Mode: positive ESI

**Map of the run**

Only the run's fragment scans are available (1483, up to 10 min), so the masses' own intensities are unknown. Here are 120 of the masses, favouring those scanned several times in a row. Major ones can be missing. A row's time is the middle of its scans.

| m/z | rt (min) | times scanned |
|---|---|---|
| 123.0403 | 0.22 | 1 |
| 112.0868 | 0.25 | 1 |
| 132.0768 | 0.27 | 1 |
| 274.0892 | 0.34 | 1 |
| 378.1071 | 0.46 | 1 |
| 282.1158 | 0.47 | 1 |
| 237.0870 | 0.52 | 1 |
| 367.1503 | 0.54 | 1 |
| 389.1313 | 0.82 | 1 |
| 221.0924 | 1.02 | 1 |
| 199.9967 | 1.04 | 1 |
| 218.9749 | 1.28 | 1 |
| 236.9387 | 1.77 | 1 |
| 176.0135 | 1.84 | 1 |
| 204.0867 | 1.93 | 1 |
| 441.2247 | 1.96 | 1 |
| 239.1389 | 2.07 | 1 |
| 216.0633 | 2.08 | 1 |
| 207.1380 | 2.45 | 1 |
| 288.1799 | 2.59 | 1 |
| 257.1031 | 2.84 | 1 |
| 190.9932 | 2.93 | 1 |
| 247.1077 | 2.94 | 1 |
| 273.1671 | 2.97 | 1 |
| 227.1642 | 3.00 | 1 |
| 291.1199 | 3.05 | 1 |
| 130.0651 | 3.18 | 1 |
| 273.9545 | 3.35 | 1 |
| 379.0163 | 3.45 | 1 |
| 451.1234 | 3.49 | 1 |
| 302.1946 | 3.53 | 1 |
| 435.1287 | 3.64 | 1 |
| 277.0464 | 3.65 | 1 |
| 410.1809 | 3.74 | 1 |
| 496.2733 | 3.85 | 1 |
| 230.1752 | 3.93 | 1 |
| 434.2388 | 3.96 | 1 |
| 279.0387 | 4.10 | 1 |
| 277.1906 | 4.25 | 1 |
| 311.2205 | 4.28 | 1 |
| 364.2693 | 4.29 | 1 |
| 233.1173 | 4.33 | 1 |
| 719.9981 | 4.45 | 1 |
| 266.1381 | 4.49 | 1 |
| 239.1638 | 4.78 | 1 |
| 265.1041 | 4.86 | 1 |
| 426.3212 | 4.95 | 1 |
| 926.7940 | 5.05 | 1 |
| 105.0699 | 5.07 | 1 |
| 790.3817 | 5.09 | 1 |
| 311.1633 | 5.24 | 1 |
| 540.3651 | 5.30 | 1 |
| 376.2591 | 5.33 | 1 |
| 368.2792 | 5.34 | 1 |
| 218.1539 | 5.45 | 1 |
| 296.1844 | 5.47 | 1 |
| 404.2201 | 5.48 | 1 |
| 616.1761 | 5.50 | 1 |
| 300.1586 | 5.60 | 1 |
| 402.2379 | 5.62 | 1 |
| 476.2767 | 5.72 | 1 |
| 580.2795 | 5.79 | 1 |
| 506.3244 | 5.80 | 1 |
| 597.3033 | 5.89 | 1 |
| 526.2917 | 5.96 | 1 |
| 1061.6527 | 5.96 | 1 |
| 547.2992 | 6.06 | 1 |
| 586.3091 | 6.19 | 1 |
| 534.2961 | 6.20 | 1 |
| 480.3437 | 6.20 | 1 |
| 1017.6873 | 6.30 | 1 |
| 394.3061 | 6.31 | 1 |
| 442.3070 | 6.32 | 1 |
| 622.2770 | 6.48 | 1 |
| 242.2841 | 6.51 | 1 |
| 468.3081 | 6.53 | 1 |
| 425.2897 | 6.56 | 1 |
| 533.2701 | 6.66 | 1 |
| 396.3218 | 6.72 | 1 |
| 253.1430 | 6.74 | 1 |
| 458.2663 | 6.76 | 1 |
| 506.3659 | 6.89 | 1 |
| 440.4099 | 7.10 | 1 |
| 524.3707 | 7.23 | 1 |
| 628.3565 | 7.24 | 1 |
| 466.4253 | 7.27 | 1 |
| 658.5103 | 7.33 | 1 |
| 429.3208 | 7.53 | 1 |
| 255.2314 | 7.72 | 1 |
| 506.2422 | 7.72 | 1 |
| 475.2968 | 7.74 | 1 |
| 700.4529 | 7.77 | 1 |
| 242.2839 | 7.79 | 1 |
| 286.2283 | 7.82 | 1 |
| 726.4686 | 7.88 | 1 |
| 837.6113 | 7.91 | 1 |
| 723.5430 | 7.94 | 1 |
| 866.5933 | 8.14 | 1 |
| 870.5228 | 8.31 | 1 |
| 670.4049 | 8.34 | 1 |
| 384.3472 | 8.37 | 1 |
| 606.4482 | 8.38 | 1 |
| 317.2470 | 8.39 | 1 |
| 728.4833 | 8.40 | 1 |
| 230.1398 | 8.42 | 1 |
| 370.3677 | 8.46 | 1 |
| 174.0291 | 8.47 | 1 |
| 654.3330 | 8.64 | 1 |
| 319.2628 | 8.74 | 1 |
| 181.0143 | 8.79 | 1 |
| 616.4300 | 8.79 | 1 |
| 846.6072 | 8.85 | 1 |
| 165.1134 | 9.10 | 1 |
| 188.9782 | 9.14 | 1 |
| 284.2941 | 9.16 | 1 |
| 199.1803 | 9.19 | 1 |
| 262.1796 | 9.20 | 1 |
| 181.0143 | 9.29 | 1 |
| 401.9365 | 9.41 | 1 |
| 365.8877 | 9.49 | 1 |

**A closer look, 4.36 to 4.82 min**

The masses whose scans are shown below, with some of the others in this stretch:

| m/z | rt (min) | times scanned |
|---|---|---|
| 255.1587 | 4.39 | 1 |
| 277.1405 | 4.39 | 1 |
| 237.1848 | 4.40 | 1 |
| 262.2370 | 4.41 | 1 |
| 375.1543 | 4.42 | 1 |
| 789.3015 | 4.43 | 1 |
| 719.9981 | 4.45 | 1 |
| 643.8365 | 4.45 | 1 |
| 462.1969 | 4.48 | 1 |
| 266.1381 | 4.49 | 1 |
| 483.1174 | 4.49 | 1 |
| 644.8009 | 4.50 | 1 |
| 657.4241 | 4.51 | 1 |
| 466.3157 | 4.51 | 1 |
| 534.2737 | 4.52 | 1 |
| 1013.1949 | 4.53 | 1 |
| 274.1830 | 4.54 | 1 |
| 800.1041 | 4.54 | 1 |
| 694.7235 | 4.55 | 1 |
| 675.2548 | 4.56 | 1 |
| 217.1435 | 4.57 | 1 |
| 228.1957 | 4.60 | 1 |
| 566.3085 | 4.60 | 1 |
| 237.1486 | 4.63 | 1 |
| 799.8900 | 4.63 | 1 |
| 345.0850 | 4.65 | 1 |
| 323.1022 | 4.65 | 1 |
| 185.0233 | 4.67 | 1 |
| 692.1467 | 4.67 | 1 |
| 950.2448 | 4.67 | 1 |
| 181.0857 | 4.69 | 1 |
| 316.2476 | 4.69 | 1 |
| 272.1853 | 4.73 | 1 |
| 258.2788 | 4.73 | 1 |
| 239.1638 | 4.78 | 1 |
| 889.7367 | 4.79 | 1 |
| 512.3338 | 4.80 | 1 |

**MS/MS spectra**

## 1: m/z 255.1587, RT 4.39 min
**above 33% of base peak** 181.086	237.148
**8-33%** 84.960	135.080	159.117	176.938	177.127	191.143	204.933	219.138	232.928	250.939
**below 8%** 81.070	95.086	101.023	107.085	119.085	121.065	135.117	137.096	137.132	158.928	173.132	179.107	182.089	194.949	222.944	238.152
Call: Ion C14H23O4+, likely [M+H]+ of C14H22O4; structure open. Confidence 0.97.
Peaks:
237.148 = C14H21O3+
219.138 = C14H19O2+
191.143 = C13H19O+
181.086 = C10H13O3+
177.127 = C12H17O+
173.132 = C13H17+
159.117 = C12H15+
135.080 = C9H11O+
107.085 = C8H11+
101.023 = C4H5O3+

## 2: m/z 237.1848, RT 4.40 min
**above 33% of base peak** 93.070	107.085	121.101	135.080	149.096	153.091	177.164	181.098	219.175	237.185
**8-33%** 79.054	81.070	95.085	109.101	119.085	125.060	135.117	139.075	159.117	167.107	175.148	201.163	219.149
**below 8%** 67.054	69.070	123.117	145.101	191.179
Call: Ion formula C15H25O2+; adduct and structure open. Confidence 1.00.
Peaks:
237.185 = precursor
219.175 = C15H23O+
201.163 = C15H21+
191.179 = C14H23+
177.164 = C13H21+
175.148 = C13H19+
167.107 = C10H15O2+
159.117 = C12H15+
153.091 = C9H13O2+
149.096 = C10H13O+
139.075 = C8H11O2+
135.117 = C10H15+
135.080 = C9H11O+
125.060 = C7H9O2+
123.117 = C9H15+
121.101 = C9H13+
119.085 = C9H11+
109.101 = C8H13+
107.085 = C8H11+
95.085 = C7H11+
93.070 = C7H9+
81.070 = C6H9+
79.054 = C6H7+
69.070 = C5H9+
67.054 = C5H7+

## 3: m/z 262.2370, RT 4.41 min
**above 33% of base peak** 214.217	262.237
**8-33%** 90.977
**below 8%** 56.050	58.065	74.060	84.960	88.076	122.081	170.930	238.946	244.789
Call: Ion formula C14H32NO3+; adduct and structure open. Confidence 0.94. Class: Organonitrogen compounds.
Possible structures for C14H32NO3 [M]+ (probability):
CCCCCCCCCC[N+](O)(CCO)CCO (in silico) (0.15)
something else (0.85)
Peaks:
262.237 = precursor
214.217 = C13H28NO+
122.081 = C4H12NO3+
88.076 = C4H10NO+
74.060 = C3H8NO+
58.065 = C3H8N+
56.050 = C3H6N+

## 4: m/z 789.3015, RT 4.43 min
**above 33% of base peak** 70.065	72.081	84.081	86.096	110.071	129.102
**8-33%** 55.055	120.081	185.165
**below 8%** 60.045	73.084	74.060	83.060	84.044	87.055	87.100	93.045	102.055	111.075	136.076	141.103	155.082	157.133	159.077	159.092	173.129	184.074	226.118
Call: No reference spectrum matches. Formula: undetermined. Fragments with one fitting formula: 155.082 C7H11N2O2+, 136.076 C8H10NO+, 129.102 C6H13N2O+, 120.081 C8H10N+, 110.071 C5H8N3+, 102.055 C4H8NO2+, 86.096 C5H12N+, 84.081 C5H10N+, 83.060 C4H7N2+, 74.060 C3H8NO+, 72.081 C4H10N+, 70.065 C4H8N+, 60.045 C2H6NO+, 55.055 C4H7+. Possible markers: 120.081 (phenylalanine immonium), 110.071 (histidine immonium), 84.081 (lysine or pipecolate immonium).

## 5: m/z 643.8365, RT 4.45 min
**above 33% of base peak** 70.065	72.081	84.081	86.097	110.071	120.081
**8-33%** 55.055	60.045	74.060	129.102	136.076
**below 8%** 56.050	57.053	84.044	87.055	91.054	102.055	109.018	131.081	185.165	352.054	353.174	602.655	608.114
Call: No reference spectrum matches. Formula: undetermined. Fragments with one fitting formula: 136.076 C8H10NO+, 129.102 C6H13N2O+, 120.081 C8H10N+, 110.071 C5H8N3+, 86.097 C5H12N+, 84.081 C5H10N+, 84.044 C4H6NO+, 74.060 C3H8NO+, 72.081 C4H10N+, 70.065 C4H8N+, 60.045 C2H6NO+, 55.055 C4H7+. Possible markers: 120.081 (phenylalanine immonium), 110.071 (histidine immonium), 86.097 (leucine or isoleucine immonium).

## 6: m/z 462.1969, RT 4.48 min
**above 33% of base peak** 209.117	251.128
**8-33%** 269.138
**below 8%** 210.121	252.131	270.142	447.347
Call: Ion C20H32NO11+, likely [M+NH4]+ of C20H28O11; structure open. Confidence 0.99.
Peaks:
269.138 = C14H21O5+
251.128 = C14H19O4+
209.117 = C12H17O3+

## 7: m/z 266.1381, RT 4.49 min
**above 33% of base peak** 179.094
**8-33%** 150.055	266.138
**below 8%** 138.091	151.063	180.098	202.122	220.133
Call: Ion formula C14H20NO4+; adduct and structure open. Confidence 0.99.
Peaks:
266.138 = precursor
220.133 = C13H18NO2+
179.094 = C10H13NO2+•
150.055 = C8H8NO2+

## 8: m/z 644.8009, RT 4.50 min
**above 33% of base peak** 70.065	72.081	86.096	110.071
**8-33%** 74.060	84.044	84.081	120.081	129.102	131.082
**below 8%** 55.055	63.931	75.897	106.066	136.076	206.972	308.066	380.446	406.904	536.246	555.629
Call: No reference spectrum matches. Formula: undetermined. Fragments with one fitting formula: 136.076 C8H10NO+, 129.102 C6H13N2O+, 120.081 C8H10N+, 110.071 C5H8N3+, 106.066 C7H8N+, 86.096 C5H12N+, 84.081 C5H10N+, 84.044 C4H6NO+, 74.060 C3H8NO+, 72.081 C4H10N+, 70.065 C4H8N+, 55.055 C4H7+. Possible markers: 120.081 (phenylalanine immonium), 110.071 (histidine immonium), 86.096 (leucine or isoleucine immonium).

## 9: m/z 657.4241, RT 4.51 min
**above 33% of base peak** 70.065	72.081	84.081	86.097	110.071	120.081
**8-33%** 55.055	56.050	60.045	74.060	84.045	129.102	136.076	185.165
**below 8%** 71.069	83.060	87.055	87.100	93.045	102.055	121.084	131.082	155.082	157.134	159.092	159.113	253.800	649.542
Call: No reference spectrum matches. Formula: undetermined. Fragments with one fitting formula: 136.076 C8H10NO+, 129.102 C6H13N2O+, 120.081 C8H10N+, 110.071 C5H8N3+, 86.097 C5H12N+, 84.081 C5H10N+, 84.045 C4H6NO+, 74.060 C3H8NO+, 72.081 C4H10N+, 70.065 C4H8N+, 60.045 C2H6NO+, 56.050 C3H6N+, 55.055 C4H7+. Possible markers: 120.081 (phenylalanine immonium), 110.071 (histidine immonium), 86.097 (leucine or isoleucine immonium).

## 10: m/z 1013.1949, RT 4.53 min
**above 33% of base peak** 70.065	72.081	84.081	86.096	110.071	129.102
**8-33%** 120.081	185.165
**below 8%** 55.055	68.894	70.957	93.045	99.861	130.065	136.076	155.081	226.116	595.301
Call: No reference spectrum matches. Formula: undetermined. Fragments with one fitting formula: 129.102 C6H13N2O+, 120.081 C8H10N+, 110.071 C5H8N3+, 86.096 C5H12N+, 84.081 C5H10N+, 72.081 C4H10N+, 70.065 C4H8N+. Possible markers: 120.081 (phenylalanine immonium), 110.071 (histidine immonium), 86.096 (leucine or isoleucine immonium).

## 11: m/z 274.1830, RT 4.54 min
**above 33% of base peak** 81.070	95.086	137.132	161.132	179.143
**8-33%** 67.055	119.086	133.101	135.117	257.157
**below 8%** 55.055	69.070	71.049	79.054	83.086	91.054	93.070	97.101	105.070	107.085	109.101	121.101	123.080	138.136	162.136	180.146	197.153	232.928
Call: Ion formula C14H28NO2S+; adduct and structure open. Confidence 0.96.
Peaks:
257.157 = C14H25O2S+
179.143 = C12H19O+
161.132 = C12H17+
137.132 = C10H17+
135.117 = C10H15+
133.101 = C10H13+
121.101 = C9H13+
119.086 = C9H11+
105.070 = C8H9+
97.101 = C7H13+
95.086 = C7H11+
93.070 = C7H9+
91.054 = C7H7+
83.086 = C6H11+
81.070 = C6H9+
69.070 = C5H9+
67.055 = C5H7+
55.055 = C4H7+

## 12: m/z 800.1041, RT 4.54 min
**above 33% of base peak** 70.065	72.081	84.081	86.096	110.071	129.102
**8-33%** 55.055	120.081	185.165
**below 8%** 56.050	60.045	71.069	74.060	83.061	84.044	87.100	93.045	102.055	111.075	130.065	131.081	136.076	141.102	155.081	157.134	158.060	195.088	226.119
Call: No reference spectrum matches. Formula: undetermined. Fragments with one fitting formula: 155.081 C7H11N2O2+, 129.102 C6H13N2O+, 120.081 C8H10N+, 110.071 C5H8N3+, 86.096 C5H12N+, 84.081 C5H10N+, 84.044 C4H6NO+, 83.061 C4H7N2+, 74.060 C3H8NO+, 72.081 C4H10N+, 70.065 C4H8N+, 60.045 C2H6NO+, 56.050 C3H6N+, 55.055 C4H7+. Possible markers: 120.081 (phenylalanine immonium), 110.071 (histidine immonium), 86.096 (leucine or isoleucine immonium).

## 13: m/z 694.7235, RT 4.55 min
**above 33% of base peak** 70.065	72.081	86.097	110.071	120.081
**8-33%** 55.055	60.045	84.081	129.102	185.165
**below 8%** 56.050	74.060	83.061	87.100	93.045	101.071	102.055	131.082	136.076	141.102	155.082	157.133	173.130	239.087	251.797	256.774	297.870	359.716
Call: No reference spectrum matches. Formula: undetermined. Fragments with one fitting formula: 136.076 C8H10NO+, 129.102 C6H13N2O+, 120.081 C8H10N+, 110.071 C5H8N3+, 86.097 C5H12N+, 84.081 C5H10N+, 72.081 C4H10N+, 70.065 C4H8N+, 60.045 C2H6NO+, 55.055 C4H7+. Possible markers: 120.081 (phenylalanine immonium), 110.071 (histidine immonium), 86.097 (leucine or isoleucine immonium).

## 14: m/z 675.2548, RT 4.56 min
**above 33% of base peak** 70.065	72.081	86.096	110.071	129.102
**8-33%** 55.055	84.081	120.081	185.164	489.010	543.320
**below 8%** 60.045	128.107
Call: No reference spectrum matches. Formula: undetermined. Fragments with one fitting formula: 120.081 C8H10N+, 110.071 C5H8N3+, 86.096 C5H12N+, 84.081 C5H10N+, 72.081 C4H10N+, 70.065 C4H8N+, 60.045 C2H6NO+, 55.055 C4H7+. Possible markers: 120.081 (phenylalanine immonium), 110.071 (histidine immonium), 86.096 (leucine or isoleucine immonium).

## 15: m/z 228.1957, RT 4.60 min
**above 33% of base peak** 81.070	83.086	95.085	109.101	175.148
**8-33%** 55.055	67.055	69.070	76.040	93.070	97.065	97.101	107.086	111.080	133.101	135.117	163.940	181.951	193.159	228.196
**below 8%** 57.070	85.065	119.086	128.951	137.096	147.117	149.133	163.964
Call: Ion formula C13H26NO2+; adduct and structure open. Confidence 1.00.
Peaks:
228.196 = precursor
193.159 = C13H21O+
175.148 = C13H19+
149.133 = C11H17+
147.117 = C11H15+
135.117 = C10H15+
133.101 = C10H13+
119.086 = C9H11+
111.080 = C7H11O+
109.101 = C8H13+
107.086 = C8H11+
97.101 = C7H13+
97.065 = C6H9O+
95.085 = C7H11+
93.070 = C7H9+
85.065 = C5H9O+
83.086 = C6H11+
81.070 = C6H9+
76.040 = C2H6NO2+
69.070 = C5H9+
67.055 = C5H7+
57.070 = C4H9+
55.055 = C4H7+

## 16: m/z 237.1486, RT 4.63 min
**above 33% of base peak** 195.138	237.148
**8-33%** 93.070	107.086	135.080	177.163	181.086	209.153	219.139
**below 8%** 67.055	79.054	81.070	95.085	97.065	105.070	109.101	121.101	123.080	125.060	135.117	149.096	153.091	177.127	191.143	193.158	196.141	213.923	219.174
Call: Ion formula C14H21O3+; adduct and structure open. Confidence 1.00.
Peaks:
237.148 = precursor
219.139 = C14H19O2+
209.153 = C13H21O2+
195.138 = C12H19O2+
193.158 = C13H21O+
191.143 = C13H19O+
181.086 = C10H13O3+
177.127 = C12H17O+
153.091 = C9H13O2+
149.096 = C10H13O+
135.117 = C10H15+
135.080 = C9H11O+
125.060 = C7H9O2+
123.080 = C8H11O+
121.101 = C9H13+
109.101 = C8H13+
107.086 = C8H11+
105.070 = C8H9+
97.065 = C6H9O+
95.085 = C7H11+
93.070 = C7H9+
81.070 = C6H9+
79.054 = C6H7+
67.055 = C5H7+

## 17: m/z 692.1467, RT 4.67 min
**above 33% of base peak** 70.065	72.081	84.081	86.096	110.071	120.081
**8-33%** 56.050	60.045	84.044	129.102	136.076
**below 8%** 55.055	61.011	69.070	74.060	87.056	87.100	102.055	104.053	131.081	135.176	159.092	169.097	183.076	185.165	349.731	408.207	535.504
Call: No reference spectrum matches. Formula: undetermined. Fragments with one fitting formula: 159.092 C10H11N2+, 136.076 C8H10NO+, 129.102 C6H13N2O+, 120.081 C8H10N+, 110.071 C5H8N3+, 86.096 C5H12N+, 84.081 C5H10N+, 84.044 C4H6NO+, 72.081 C4H10N+, 70.065 C4H8N+, 60.045 C2H6NO+, 56.050 C3H6N+, 55.055 C4H7+. Possible markers: 136.076 (tyrosine immonium), 120.081 (phenylalanine immonium), 110.071 (histidine immonium).

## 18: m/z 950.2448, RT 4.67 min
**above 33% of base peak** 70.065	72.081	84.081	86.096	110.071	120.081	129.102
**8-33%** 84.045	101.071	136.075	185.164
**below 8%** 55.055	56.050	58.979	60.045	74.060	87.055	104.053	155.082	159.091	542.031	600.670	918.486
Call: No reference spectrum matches. Formula: undetermined. Fragments with one fitting formula: 159.091 C10H11N2+, 129.102 C6H13N2O+, 120.081 C8H10N+, 110.071 C5H8N3+, 101.071 C4H9N2O+, 86.096 C5H12N+, 84.081 C5H10N+, 84.045 C4H6NO+, 74.060 C3H8NO+, 72.081 C4H10N+, 70.065 C4H8N+, 60.045 C2H6NO+, 56.050 C3H6N+. Possible markers: 120.081 (phenylalanine immonium), 110.071 (histidine immonium), 86.096 (leucine or isoleucine immonium).

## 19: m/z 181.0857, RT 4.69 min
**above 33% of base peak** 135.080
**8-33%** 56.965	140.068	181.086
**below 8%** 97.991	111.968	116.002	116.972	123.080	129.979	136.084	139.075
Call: Ion C10H13O3+, likely [M+H]+ of C10H12O3; structure open. Confidence 0.96.
Peaks:
181.086 = precursor
135.080 = C9H11O+

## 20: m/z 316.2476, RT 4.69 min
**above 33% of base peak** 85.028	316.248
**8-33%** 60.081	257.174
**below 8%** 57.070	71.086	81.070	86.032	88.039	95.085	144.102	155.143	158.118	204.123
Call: [M+H]+ of CAR 10:0, C17H33NO4; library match, given at the level the spectrum supports.
Peaks:
316.248 = precursor
257.174 = C14H25O4+
155.143 = C10H19O+
144.102 = C7H14NO2+
95.085 = C7H11+
85.028 = C4H5O2+
81.070 = C6H9+
71.086 = C5H11+
60.081 = C3H10N+
57.070 = C4H9+

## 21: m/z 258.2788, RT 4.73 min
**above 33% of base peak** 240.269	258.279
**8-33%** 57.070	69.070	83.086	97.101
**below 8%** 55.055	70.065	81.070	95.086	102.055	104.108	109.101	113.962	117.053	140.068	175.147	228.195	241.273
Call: Ion C16H36NO+, likely [M+H]+ of C16H35NO; structure open. Confidence 0.97.
Possible structures for C16H35NO [M+H]+ (probability):
1-aminohexadecan-2-ol, CCCCCCCCCCCCCCC(O)CN (0.22)
CCCCCCCCCCCCC(O)CCCN (in silico) (0.03)
something else (0.75)
Peaks:
258.279 = precursor
240.269 = C16H34N+
97.101 = C7H13+
95.086 = C7H11+
83.086 = C6H11+
69.070 = C5H9+
57.070 = C4H9+
55.055 = C4H7+

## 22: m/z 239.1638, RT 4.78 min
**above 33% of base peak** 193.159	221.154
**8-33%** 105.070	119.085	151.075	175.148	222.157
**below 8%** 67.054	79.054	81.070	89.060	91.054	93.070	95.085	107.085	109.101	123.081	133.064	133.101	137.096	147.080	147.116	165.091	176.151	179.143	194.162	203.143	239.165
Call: [M+H]+, C14H22O3, C(Cc1oc(CCCCC)c(C)c1C)C(=O)O, 3,4-Dimethyl-5-pentyl-2-furanpropanoic acid [level 2].
Peaks:
239.165 = precursor
221.154 = C14H21O2+
203.143 = C14H19O+
193.159 = C13H21O+
175.148 = C13H19+
165.091 = C10H13O2+
151.075 = C9H11O2+
147.116 = C11H15+
137.096 = C9H13O+
133.101 = C10H13+
123.081 = C8H11O+
119.085 = C9H11+
109.101 = C8H13+
107.085 = C8H11+
105.070 = C8H9+
95.085 = C7H11+
93.070 = C7H9+
91.054 = C7H7+
81.070 = C6H9+
79.054 = C6H7+
67.054 = C5H7+

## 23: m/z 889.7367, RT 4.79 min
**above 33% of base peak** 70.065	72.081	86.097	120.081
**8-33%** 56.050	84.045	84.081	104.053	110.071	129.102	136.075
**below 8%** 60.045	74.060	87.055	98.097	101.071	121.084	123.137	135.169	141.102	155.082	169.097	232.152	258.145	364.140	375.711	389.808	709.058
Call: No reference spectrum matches. Formula: undetermined. Fragments with one fitting formula: 155.082 C7H11N2O2+, 129.102 C6H13N2O+, 120.081 C8H10N+, 110.071 C5H8N3+, 101.071 C4H9N2O+, 86.097 C5H12N+, 84.081 C5H10N+, 84.045 C4H6NO+, 72.081 C4H10N+, 70.065 C4H8N+, 56.050 C3H6N+. Possible markers: 120.081 (phenylalanine immonium), 110.071 (histidine immonium), 86.097 (leucine or isoleucine immonium).

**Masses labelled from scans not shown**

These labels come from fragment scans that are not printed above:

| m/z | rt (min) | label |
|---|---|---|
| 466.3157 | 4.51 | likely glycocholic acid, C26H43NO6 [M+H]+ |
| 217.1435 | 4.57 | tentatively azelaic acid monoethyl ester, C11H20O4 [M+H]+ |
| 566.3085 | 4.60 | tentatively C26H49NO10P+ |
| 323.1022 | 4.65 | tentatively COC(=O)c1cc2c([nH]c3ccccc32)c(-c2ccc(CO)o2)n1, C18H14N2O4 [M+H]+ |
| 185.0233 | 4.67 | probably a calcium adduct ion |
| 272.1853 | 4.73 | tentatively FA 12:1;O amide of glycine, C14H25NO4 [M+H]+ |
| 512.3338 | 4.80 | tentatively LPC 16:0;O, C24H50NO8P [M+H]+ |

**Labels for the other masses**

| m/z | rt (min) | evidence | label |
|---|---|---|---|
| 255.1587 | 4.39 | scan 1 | probably C14H22O4 [M+H]+ |
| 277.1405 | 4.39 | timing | probably [M+Na]+ of the molecule that gives 255.1587 (C14H22O4) |
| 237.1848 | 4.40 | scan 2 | C15H25O2+ |
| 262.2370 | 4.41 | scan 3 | C14H32NO3+ |
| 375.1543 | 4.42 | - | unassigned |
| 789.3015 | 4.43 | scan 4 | unassigned |
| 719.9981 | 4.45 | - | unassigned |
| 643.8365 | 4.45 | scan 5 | unassigned |
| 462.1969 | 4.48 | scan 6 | probably C20H28O11 [M+NH4]+ |
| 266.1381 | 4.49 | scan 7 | C14H20NO4+ |
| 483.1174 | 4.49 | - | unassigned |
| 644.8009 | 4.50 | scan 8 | unassigned |
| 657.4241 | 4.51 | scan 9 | unassigned |
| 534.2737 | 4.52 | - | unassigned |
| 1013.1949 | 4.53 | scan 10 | unassigned |
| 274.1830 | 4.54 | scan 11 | C14H28NO2S+ |
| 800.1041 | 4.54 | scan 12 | unassigned |
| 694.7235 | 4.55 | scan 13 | unassigned |
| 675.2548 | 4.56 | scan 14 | unassigned |
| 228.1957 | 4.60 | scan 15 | C13H26NO2+ |
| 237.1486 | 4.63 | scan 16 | C14H21O3+ |
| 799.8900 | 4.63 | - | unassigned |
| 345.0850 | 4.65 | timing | probably [M+Na]+ of the molecule that gives 323.1022 (C18H14N2O4) |
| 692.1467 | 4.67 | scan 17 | unassigned |
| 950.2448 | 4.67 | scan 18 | unassigned |
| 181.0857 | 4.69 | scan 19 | probably C10H12O3 [M+H]+ |
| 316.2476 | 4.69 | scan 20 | putatively CAR 10:0, C17H33NO4 [M+H]+ |
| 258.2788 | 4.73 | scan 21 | probably C16H35NO [M+H]+ |
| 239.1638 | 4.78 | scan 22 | putatively 3,4-Dimethyl-5-pentyl-2-furanpropanoic acid, C14H22O3 [M+H]+ |
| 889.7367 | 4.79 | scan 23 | unassigned |

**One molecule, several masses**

- At 4.39 min, 2 masses probably come from one molecule, C14H22O4: 255.1587 [M+H]+ and 277.1405 [M+Na]+.
- At 4.65 min, 2 masses probably come from one molecule, tentatively COC(=O)c1cc2c([nH]c3ccccc32)c(-c2ccc(CO)o2)n1 (C18H14N2O4): 323.1022 [M+H]+ and 345.0850 [M+Na]+.